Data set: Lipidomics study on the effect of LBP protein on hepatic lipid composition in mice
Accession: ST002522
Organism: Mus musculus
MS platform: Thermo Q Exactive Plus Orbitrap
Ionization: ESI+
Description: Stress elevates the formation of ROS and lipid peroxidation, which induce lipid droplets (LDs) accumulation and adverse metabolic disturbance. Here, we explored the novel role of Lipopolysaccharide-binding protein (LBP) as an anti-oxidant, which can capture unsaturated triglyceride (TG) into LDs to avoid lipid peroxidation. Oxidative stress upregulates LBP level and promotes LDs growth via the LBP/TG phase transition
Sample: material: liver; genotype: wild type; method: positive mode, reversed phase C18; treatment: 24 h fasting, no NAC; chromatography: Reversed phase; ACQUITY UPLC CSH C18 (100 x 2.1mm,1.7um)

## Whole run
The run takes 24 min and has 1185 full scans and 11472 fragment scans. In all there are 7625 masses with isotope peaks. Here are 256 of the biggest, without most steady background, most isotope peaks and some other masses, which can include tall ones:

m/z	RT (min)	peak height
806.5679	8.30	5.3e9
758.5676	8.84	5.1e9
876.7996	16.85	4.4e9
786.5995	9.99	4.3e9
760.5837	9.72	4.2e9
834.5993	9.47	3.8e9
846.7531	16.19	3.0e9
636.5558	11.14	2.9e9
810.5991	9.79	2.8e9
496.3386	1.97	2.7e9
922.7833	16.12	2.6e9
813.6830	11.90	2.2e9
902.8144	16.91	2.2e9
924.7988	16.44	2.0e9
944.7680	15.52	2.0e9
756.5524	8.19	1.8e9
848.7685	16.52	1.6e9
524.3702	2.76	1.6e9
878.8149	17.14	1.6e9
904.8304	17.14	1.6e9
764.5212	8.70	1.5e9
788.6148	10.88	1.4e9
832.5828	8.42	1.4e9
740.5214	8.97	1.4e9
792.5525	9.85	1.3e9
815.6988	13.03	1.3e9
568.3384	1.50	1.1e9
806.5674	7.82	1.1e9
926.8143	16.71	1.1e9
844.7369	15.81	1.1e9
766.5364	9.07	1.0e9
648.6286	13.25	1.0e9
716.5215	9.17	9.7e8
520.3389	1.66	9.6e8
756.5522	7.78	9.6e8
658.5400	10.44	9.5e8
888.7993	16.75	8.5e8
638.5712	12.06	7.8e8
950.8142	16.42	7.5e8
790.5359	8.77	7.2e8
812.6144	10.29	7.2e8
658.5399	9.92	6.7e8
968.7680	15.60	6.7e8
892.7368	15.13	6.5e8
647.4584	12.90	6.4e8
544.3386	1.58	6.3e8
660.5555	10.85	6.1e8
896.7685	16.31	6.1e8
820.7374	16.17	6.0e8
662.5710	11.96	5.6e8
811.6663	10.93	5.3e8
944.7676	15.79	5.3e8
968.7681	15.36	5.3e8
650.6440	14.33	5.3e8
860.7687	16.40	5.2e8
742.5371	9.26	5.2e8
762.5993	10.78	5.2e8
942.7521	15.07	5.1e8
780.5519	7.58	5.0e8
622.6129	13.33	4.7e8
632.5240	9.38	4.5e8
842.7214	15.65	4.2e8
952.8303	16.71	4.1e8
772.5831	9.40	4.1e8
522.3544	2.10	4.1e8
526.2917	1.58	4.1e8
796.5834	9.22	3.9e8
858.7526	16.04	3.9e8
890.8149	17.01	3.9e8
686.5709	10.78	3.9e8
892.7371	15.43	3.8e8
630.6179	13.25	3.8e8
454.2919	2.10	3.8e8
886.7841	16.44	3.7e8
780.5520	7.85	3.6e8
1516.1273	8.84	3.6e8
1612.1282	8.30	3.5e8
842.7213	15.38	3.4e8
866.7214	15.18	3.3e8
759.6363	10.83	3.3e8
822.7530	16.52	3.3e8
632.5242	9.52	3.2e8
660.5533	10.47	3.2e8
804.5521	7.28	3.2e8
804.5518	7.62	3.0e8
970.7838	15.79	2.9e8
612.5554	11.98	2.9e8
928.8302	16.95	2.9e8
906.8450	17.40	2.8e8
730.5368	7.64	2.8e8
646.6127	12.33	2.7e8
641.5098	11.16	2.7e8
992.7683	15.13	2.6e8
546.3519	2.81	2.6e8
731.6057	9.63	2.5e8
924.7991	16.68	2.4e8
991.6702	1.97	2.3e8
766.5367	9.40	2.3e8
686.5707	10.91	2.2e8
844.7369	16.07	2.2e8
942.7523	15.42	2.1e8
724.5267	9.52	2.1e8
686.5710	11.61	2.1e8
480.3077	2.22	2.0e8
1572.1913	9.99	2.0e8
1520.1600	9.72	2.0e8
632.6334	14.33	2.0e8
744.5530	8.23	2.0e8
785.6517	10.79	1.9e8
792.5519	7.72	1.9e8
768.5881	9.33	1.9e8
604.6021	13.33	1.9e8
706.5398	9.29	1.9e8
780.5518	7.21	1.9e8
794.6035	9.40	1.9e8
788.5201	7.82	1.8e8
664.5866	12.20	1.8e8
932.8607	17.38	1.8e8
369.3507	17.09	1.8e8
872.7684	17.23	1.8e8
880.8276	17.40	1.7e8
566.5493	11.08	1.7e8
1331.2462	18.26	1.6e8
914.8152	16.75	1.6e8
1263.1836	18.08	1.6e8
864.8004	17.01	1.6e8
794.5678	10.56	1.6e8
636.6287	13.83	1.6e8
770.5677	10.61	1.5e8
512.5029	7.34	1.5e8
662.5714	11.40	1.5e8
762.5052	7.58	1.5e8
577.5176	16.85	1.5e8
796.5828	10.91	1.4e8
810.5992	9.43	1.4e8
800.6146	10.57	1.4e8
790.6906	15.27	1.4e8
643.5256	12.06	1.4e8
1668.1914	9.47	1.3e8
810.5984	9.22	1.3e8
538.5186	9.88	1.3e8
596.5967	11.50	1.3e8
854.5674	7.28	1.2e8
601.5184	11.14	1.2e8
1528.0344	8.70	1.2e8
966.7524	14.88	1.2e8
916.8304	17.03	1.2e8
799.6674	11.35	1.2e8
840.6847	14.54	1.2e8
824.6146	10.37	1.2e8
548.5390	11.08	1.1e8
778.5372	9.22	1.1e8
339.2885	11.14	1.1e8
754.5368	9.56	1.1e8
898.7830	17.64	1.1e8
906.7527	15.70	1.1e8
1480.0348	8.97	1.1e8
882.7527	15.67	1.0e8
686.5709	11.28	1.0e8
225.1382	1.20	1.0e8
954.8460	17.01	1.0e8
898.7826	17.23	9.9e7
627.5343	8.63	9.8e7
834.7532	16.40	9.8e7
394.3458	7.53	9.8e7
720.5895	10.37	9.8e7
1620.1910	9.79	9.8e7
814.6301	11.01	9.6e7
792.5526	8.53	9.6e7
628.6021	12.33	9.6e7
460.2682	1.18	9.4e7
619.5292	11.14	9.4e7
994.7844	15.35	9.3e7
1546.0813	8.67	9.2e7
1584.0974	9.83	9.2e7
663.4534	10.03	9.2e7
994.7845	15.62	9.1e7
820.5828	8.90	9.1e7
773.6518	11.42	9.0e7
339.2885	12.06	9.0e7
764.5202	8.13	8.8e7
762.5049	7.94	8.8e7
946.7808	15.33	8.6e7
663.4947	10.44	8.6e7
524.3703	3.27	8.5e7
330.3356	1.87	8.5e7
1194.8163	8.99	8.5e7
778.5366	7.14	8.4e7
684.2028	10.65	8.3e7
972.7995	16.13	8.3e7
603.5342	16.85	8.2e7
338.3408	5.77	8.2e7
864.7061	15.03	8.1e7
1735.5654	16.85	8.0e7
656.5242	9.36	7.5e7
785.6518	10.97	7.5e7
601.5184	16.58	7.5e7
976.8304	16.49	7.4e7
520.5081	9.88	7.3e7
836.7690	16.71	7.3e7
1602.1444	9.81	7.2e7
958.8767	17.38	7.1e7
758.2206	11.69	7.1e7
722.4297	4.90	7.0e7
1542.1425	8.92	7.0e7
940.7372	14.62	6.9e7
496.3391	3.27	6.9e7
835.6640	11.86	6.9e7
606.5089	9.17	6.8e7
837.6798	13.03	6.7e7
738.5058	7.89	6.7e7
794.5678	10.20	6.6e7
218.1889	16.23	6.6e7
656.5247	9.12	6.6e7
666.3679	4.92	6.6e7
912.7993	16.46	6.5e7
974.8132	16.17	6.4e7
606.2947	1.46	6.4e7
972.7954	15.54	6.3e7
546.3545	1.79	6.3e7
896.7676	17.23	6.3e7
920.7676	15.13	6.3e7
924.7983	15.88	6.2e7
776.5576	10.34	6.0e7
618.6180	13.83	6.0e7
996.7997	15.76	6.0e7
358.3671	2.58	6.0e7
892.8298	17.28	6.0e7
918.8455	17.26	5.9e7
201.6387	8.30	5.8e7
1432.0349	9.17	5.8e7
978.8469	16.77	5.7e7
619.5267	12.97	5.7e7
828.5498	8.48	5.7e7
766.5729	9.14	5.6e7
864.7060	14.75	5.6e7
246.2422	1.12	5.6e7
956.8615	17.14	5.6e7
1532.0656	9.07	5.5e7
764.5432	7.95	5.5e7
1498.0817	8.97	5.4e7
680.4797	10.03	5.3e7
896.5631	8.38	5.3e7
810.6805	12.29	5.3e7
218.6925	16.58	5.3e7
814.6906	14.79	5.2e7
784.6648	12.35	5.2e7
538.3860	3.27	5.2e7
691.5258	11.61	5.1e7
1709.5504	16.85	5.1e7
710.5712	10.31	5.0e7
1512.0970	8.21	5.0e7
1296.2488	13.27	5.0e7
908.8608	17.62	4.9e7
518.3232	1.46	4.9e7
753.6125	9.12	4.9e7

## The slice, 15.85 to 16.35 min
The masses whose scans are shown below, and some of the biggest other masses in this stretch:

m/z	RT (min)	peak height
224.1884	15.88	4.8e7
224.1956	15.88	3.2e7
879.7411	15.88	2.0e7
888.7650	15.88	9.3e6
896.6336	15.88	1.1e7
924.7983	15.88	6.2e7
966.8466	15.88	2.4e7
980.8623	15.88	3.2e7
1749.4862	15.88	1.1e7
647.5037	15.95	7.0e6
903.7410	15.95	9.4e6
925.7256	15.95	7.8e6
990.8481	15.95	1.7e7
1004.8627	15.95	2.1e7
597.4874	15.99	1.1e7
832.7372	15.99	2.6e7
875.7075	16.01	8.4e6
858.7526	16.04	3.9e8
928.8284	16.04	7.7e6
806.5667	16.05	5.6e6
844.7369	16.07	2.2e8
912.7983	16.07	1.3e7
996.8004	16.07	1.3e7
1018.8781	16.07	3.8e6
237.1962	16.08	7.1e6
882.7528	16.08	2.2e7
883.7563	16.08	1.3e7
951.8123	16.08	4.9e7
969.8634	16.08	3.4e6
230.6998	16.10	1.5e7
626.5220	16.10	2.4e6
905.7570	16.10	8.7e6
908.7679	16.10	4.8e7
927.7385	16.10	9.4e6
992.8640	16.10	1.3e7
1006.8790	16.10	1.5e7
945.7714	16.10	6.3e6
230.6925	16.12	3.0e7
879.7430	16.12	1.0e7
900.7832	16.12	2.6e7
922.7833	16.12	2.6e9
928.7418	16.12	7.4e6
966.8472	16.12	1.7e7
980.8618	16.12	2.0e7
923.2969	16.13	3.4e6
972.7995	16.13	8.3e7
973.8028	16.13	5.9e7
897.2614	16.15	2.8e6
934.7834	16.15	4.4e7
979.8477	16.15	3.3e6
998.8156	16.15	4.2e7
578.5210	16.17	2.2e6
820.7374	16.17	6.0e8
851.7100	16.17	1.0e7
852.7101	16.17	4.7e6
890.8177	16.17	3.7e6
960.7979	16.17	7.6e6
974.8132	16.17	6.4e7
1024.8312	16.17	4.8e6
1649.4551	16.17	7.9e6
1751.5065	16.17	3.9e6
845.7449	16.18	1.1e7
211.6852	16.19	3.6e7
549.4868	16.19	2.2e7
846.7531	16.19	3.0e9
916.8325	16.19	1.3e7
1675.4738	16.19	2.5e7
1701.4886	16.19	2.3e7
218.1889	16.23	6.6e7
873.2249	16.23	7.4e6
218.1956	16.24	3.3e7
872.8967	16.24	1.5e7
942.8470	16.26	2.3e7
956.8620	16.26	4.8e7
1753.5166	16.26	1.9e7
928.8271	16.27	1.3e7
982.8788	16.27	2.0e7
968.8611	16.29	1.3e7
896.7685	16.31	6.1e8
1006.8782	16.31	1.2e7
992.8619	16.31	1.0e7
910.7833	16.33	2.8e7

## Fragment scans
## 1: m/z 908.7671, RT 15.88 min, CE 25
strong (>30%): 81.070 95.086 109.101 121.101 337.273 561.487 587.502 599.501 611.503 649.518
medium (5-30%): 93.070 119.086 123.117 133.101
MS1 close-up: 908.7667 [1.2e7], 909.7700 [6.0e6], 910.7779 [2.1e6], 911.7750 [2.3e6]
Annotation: [M+NH4]+ of TG 55:7, C58H98O6 (rule-based lipid annotation).
Assigned peaks: 649.518 C43H69O4+; 611.503 C40H67O4+; 587.502 C38H67O4+; 561.487 C36H65O4+; 337.273 C21H37O3+; 133.101 C10H13+; 123.117 C9H15+; 121.101 C9H13+; 119.086 C9H11+; 109.101 C8H13+; 95.086 C7H11+; 93.070 C7H9+; 81.070 C6H9+

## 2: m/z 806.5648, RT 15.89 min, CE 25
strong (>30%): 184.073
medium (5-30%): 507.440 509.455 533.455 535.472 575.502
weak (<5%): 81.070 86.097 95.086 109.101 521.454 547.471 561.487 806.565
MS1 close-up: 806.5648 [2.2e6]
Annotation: phosphatidylcholine; PC 38:6; C46H80NO8P; [M+H]+.
Assigned peaks: 806.565 C46H81NO8P+ (precursor); 575.502 C37H67O4+; 535.472 C34H63O4+; 533.455 C34H61O4+; 509.455 C32H61O4+; 507.440 C32H59O4+; 184.073 C5H15NO4P+; 95.086 C7H11+; 86.097 C5H12N+

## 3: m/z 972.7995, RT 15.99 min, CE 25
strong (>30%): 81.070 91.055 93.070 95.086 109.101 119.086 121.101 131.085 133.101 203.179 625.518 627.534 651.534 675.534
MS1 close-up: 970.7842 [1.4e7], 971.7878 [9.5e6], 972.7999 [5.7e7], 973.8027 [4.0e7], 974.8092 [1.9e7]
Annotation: Level 3: TG 60:10 | C63H102O6 | [M+NH4]+.
Assigned peaks: 675.534 C45H71O4+; 651.534 C43H71O4+; 627.534 C41H71O4+; 625.518 C41H69O4+; 203.179 C15H23+; 133.101 C10H13+; 131.085 C10H11+; 121.101 C9H13+; 119.086 C9H11+; 109.101 C8H13+; 95.086 C7H11+; 93.070 C7H9+; 91.055 C7H7+; 81.070 C6H9+

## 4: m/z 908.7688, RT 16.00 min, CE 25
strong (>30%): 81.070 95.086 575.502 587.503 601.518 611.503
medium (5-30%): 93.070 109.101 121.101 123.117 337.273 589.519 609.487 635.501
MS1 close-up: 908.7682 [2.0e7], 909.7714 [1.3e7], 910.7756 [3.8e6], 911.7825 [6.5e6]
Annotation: Lipid: TG 55:7 (C58H98O6, [M+NH4]+). Sum composition; the individual chains are not resolved.
Assigned peaks: 611.503 C40H67O4+; 609.487 C40H65O4+; 601.518 C39H69O4+; 589.519 C38H69O4+; 587.503 C38H67O4+; 575.502 C37H67O4+; 337.273 C21H37O3+; 123.117 C9H15+; 121.101 C9H13+; 109.101 C8H13+; 95.086 C7H11+; 93.070 C7H9+; 81.070 C6H9+

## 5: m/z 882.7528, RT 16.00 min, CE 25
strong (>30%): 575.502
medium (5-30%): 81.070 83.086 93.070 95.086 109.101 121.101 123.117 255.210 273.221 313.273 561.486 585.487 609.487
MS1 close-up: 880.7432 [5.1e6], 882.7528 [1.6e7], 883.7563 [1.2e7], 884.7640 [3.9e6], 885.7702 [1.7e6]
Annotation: Level 3: TG 53:6 | C56H96O6 | [M+NH4]+.
Assigned peaks: 609.487 C40H65O4+; 585.487 C38H65O4+; 575.502 C37H67O4+; 561.486 C36H65O4+; 313.273 C19H37O3+; 273.221 C19H29O+; 123.117 C9H15+; 121.101 C9H13+; 109.101 C8H13+; 95.086 C7H11+; 93.070 C7H9+; 83.086 C6H11+; 81.070 C6H9+

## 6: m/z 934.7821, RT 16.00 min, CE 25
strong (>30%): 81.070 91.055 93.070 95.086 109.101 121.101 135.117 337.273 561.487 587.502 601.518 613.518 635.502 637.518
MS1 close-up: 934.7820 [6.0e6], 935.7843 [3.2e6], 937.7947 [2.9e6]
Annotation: Level 3: TG 57:8 | C60H100O6 | [M+NH4]+.
Assigned peaks: 637.518 C42H69O4+; 635.502 C42H67O4+; 613.518 C40H69O4+; 601.518 C39H69O4+; 587.502 C38H67O4+; 561.487 C36H65O4+; 337.273 C21H37O3+; 135.117 C10H15+; 121.101 C9H13+; 109.101 C8H13+; 95.086 C7H11+; 93.070 C7H9+; 91.055 C7H7+; 81.070 C6H9+

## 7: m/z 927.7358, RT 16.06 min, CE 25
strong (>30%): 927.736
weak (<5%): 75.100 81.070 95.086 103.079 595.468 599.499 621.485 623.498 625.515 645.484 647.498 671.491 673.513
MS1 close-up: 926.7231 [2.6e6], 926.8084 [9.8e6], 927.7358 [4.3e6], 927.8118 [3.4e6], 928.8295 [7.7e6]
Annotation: Low-mass fragments fit 95.086 C7H11+, 81.070 C6H9+.

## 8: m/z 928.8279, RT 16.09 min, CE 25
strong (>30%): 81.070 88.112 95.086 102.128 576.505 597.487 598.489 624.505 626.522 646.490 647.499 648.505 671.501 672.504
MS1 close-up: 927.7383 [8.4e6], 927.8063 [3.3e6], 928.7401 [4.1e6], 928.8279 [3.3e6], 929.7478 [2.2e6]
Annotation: Best ion formula, uncertain: C59H110NO6+. This scan alone may not settle the call. The spectrum may be mixed.

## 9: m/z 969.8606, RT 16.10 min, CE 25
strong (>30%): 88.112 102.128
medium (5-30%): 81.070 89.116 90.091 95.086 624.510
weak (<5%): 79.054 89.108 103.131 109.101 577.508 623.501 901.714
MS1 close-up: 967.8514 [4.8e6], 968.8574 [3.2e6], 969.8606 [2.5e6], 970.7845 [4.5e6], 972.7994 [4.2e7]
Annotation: Low-mass fragments fit 102.128 C6H16N+, 95.086 C7H11+, 90.091 C4H12NO+, 88.112 C5H14N+, 81.070 C6H9+.

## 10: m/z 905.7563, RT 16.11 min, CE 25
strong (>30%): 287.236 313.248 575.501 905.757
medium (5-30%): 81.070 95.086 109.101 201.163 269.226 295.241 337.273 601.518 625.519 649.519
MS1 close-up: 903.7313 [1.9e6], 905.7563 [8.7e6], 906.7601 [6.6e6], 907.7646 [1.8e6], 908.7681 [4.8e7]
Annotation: Best ion formula, uncertain: C59H101O6+. Likely class: Glycerolipids.
Assigned peaks: 905.757 C59H101O6+ (precursor); 649.519 C43H69O4+; 625.519 C41H69O4+; 601.518 C39H69O4+; 337.273 C21H37O3+; 295.241 C22H31+; 287.236 C20H31O+; 269.226 C20H29+; 201.163 C15H21+; 109.101 C8H13+; 95.086 C7H11+; 81.070 C6H9+

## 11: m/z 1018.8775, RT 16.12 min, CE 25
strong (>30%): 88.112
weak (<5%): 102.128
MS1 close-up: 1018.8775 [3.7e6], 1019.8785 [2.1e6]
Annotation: Best ion formula, uncertain: C66H116NO6+. Likely class: Glycerolipids.

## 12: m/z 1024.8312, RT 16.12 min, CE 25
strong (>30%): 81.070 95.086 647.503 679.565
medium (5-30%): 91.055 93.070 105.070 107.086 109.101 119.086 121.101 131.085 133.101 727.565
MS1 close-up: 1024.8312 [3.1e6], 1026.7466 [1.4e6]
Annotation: Best ion formula, uncertain: C67H110NO6+.
Assigned peaks: 727.565 C49H75O4+; 679.565 C45H75O4+; 647.503 C43H67O4+; 133.101 C10H13+; 131.085 C10H11+; 121.101 C9H13+; 119.086 C9H11+; 109.101 C8H13+; 107.086 C8H11+; 105.070 C8H9+; 95.086 C7H11+; 93.070 C7H9+; 91.055 C7H7+; 81.070 C6H9+

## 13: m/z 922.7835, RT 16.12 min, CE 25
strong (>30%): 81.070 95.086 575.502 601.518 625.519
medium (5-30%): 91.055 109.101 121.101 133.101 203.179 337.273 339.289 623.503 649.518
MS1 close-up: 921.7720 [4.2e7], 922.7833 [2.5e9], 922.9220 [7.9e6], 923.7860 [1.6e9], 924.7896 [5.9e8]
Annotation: Comes out with scan 10, and together they fit one molecule, C59H100O6, as [M+H]+ there and [M+NH4]+ here. triacylglycerol; TG 56:7; C59H100O6; [M+NH4]+.
Assigned peaks: 649.518 C43H69O4+; 625.519 C41H69O4+; 623.503 C41H67O4+; 601.518 C39H69O4+; 575.502 C37H67O4+; 339.289 C21H39O3+; 337.273 C21H37O3+; 203.179 C15H23+; 133.101 C10H13+; 121.101 C9H13+; 109.101 C8H13+; 95.086 C7H11+; 91.055 C7H7+; 81.070 C6H9+

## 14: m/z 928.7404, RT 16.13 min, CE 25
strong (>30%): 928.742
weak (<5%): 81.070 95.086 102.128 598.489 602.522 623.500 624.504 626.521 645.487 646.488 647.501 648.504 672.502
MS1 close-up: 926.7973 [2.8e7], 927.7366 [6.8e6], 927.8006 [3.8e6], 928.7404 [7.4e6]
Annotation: Best ion formula, uncertain: C59H100NaO6+. What was isolated is the M+1 isotope of that ion.

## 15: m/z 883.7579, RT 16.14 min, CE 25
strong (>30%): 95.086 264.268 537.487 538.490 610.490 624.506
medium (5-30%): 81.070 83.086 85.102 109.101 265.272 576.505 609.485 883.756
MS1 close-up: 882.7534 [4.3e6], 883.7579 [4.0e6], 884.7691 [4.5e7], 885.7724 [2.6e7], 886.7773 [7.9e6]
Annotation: Ion formula C56H100NO6+; adduct and structure open. What was isolated is the M+1 isotope of that ion.

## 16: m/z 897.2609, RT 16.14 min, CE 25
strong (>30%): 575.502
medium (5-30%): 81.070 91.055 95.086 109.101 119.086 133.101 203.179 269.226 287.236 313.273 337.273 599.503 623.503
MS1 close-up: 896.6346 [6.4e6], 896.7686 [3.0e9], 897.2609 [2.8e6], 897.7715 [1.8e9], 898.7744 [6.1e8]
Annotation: Low-mass fragments fit 133.101 C10H13+, 119.086 C9H11+, 109.101 C8H13+, 95.086 C7H11+, 91.055 C7H7+, 81.070 C6H9+. The spectrum may be mixed.

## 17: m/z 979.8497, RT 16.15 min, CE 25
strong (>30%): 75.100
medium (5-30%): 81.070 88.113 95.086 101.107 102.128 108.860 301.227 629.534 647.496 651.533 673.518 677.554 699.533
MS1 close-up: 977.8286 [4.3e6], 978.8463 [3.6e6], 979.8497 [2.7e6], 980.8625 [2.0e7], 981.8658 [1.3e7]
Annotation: Best ion formula, uncertain: C63H112NO6+. What was isolated is the M+1 isotope of that ion.

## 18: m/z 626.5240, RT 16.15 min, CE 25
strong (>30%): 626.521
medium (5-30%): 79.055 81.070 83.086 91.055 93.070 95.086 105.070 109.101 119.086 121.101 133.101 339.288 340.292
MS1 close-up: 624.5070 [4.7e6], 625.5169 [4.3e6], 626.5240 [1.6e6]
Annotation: Low-mass fragments fit 133.101 C10H13+, 121.101 C9H13+, 119.086 C9H11+, 109.101 C8H13+, 105.070 C8H9+, 95.086 C7H11+, 93.070 C7H9+, 91.055 C7H7+, 83.086 C6H11+, 81.070 C6H9+, 79.055 C6H7+. Possible markers: 91.055 (benzyl or tropylium).

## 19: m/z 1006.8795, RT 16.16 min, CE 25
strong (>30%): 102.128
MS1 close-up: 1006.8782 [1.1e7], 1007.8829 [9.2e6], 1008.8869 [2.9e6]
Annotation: Best ion formula, uncertain: C65H116NO6+. This scan alone may not settle the call.

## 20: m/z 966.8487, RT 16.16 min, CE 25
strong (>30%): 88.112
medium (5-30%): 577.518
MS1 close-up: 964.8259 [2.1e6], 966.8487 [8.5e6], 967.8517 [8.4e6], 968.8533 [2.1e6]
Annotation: Best ion formula, uncertain: C62H112NO6+. This scan alone may not settle the call.
Assigned peaks: 577.518 C37H69O4+

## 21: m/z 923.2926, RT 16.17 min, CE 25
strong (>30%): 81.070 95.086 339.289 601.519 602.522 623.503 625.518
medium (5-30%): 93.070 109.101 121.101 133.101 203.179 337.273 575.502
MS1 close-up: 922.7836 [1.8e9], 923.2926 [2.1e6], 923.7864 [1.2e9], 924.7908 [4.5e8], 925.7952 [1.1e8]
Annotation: Low-mass fragments fit 133.101 C10H13+, 121.101 C9H13+, 109.101 C8H13+, 95.086 C7H11+, 93.070 C7H9+, 81.070 C6H9+. The spectrum may be mixed.

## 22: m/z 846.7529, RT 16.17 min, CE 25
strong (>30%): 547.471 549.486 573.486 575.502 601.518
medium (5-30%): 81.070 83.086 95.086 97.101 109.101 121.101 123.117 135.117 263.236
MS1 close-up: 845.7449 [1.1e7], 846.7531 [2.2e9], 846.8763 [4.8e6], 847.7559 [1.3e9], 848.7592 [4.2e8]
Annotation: [M+NH4]+ of TG 50:3, C53H96O6 (rule-based lipid annotation).
Assigned peaks: 601.518 C39H69O4+; 547.471 C35H63O4+; 135.117 C10H15+; 123.117 C9H15+; 121.101 C9H13+; 109.101 C8H13+; 97.101 C7H13+; 95.086 C7H11+; 83.086 C6H11+; 81.070 C6H9+

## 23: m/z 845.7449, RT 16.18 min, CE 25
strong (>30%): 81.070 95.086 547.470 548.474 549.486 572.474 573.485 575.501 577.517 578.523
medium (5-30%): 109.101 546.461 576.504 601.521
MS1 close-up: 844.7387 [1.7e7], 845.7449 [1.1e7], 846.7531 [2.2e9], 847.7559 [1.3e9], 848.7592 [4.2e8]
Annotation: Ion formula C53H98NO6+; adduct and structure open. What was isolated is the M+1 isotope of that ion.

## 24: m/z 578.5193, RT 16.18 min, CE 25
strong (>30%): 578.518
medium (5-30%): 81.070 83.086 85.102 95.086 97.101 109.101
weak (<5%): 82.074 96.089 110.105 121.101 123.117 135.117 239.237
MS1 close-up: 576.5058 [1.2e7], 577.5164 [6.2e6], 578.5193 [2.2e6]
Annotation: Low-mass fragments fit 135.117 C10H15+, 123.117 C9H15+, 121.101 C9H13+, 109.101 C8H13+, 97.101 C7H13+, 95.086 C7H11+, 85.102 C6H13+, 83.086 C6H11+, 81.070 C6H9+.

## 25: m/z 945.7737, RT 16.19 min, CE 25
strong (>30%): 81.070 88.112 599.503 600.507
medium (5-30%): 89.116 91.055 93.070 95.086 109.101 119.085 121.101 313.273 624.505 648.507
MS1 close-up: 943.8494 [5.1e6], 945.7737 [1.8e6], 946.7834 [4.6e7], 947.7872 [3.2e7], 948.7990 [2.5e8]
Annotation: Ion formula C61H102NO6+; adduct and structure open. Likely class: Glycerolipids. What was isolated is the M+1 isotope of that ion.

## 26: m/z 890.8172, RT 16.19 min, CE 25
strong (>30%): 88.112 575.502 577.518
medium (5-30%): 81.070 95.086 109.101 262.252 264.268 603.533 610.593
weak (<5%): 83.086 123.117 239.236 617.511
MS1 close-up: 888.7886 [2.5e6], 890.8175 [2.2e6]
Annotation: Best ion formula, uncertain: C56H108NO6+.
Assigned peaks: 603.533 C39H71O4+; 577.518 C37H69O4+; 575.502 C37H67O4+; 264.268 C18H34N+; 262.252 C18H32N+; 109.101 C8H13+; 95.086 C7H11+; 83.086 C6H11+; 81.070 C6H9+

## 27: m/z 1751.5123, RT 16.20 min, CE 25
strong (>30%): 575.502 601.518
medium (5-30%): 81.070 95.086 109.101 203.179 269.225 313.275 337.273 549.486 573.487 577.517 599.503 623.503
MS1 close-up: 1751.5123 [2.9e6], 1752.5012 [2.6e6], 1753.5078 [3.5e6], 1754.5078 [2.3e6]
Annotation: Ion formula C112H200NO12+; adduct and structure open. Another ion of the same compound would help confirm this. Some main peaks are unassigned, so the spectrum may be mixed.

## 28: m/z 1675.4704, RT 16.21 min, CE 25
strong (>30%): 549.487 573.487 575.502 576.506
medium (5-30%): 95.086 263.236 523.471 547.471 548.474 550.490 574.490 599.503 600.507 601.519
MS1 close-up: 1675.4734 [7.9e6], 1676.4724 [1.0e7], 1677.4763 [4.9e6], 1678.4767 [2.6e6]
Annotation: Comes out with scan 22, and together they fit one molecule, C53H96O6, as [M+NH4]+ there and [2M+NH4]+ here. That would make the ion C106H196NO12+.

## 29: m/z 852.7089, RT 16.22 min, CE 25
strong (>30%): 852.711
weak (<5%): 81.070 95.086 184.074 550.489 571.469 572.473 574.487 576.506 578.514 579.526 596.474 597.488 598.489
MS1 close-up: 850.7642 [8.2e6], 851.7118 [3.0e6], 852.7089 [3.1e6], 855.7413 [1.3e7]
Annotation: Low-mass fragments fit 95.086 C7H11+, 81.070 C6H9+.

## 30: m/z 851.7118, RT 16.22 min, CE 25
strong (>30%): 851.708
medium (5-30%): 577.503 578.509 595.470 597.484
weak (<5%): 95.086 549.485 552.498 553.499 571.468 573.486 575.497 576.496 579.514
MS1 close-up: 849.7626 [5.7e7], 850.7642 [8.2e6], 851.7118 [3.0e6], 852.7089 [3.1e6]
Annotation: Comes out with scan 22, and together they fit one molecule, C53H96O6, as [M+NH4]+ there and [M+Na]+ here. So this ion is probably C53H96NaO6+.
Assigned peaks: 851.708 C53H96NaO6+ (precursor); 597.484 C37H66NaO4+; 595.470 C37H64NaO4+; 549.485 C33H66NaO4+; 95.086 C7H11+

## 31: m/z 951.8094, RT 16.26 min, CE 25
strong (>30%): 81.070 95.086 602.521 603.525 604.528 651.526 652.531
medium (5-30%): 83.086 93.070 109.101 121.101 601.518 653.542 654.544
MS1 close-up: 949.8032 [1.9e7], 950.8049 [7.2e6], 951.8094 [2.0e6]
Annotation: Best ion formula, uncertain: C60H107N2O6+. Another ion of the same compound would help confirm this.
Assigned peaks: 654.544 C42H72NO4+; 653.542 C42H71NO4+•; 652.531 C42H70NO4+; 651.526 C42H69NO4+•; 604.528 C38H70NO4+; 603.525 C41H67N2O+; 121.101 C9H13+; 109.101 C8H13+; 95.086 C7H11+; 93.070 C7H9+; 83.086 C6H11+; 81.070 C6H9+

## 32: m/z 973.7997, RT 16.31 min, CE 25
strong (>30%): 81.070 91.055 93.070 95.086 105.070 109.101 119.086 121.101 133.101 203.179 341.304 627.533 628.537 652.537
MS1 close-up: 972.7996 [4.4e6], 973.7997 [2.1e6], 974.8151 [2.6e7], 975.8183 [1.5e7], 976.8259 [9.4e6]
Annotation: Ion formula C63H106NO6+; adduct and structure open. Likely class: Glycerolipids. What was isolated is the M+1 isotope of that ion.

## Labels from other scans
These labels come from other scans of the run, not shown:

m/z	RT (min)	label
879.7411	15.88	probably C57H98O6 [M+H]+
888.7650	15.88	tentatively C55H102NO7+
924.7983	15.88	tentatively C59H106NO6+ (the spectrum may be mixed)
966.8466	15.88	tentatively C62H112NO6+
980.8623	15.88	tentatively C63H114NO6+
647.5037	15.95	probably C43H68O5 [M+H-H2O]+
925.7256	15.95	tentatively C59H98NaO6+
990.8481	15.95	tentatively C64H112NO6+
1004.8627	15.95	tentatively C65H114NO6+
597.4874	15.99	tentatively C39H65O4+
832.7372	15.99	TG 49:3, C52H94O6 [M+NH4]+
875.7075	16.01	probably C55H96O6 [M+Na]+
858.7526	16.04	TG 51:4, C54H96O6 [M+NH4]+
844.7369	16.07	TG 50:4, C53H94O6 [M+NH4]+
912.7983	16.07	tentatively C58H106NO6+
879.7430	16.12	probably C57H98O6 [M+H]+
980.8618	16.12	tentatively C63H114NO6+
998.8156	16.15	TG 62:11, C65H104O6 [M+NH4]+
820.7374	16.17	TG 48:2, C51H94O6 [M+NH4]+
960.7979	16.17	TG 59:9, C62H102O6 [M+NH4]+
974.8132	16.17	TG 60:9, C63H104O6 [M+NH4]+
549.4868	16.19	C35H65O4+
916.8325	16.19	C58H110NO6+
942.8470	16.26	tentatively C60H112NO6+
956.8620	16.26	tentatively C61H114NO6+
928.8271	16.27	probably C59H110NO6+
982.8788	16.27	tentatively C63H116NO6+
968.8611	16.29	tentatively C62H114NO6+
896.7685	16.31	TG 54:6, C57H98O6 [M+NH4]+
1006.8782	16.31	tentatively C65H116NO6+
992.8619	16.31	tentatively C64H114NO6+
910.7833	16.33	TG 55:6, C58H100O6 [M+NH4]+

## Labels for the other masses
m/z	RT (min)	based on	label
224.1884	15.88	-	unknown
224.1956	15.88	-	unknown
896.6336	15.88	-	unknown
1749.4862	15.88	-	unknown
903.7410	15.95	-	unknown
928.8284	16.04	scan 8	tentatively C59H110NO6+ (the spectrum may be mixed)
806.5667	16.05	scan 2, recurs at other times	PC 38:6, C46H80NO8P [M+H]+ (perhaps background, or a peak's tail)
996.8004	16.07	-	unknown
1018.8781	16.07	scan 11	tentatively C66H116NO6+
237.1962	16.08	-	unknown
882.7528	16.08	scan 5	TG 53:6, C56H96O6 [M+NH4]+
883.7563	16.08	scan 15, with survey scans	probably an isotope peak of 882.7528
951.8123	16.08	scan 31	tentatively C60H107N2O6+
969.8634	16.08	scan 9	unknown
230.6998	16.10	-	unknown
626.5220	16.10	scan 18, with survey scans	probably an isotope peak of 625.5177
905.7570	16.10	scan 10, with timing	probably [M+H]+ of the molecule that gives 922.7833 (TG 56:7)
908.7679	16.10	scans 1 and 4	TG 55:7, C58H98O6 [M+NH4]+
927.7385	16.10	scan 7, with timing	probably [M+Na]+ of the molecule that gives 922.7833 (TG 56:7)
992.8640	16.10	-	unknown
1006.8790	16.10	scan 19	tentatively C65H116NO6+
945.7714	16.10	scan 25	perhaps an isotope peak of C61H102NO6+
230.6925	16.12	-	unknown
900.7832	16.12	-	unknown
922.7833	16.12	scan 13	TG 56:7, C59H100O6 [M+NH4]+
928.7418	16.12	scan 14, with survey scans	probably an isotope peak of 927.7385
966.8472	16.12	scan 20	tentatively C62H112NO6+
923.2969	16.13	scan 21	unknown
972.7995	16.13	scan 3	TG 60:10, C63H102O6 [M+NH4]+
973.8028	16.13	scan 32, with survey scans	probably an isotope peak of 972.7995
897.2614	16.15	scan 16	unknown
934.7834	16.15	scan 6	TG 57:8, C60H100O6 [M+NH4]+
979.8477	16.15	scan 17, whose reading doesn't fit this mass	unknown
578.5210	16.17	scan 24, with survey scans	probably an isotope peak of 577.5161
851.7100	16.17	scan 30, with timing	probably [M+Na]+ of the molecule that gives 846.7531 (TG 50:3)
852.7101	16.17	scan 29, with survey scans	probably an isotope peak of 851.7100
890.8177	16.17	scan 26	tentatively C56H108NO6+
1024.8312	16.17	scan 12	tentatively C67H110NO6+
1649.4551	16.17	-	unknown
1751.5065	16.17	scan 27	probably C112H200NO12+ (the spectrum may be mixed)
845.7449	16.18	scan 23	perhaps an isotope peak of C53H98NO6+
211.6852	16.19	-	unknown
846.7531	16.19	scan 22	TG 50:3, C53H96O6 [M+NH4]+
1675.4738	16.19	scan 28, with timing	probably [2M+NH4]+ of the molecule that gives 846.7531 (TG 50:3)
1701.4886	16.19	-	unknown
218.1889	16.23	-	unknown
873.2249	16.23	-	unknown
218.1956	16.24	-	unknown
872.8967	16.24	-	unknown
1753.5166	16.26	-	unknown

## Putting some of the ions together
- At 16.12 min, 3 masses probably come from one molecule, TG 56:7 (C59H100O6): 922.7833 [M+NH4]+, 905.7570 [M+H]+ and 927.7385 [M+Na]+.
- At 16.19 min, 3 masses probably come from one molecule, TG 50:3 (C53H96O6): 846.7531 [M+NH4]+, 851.7100 [M+Na]+ and 1675.4738 [2M+NH4]+.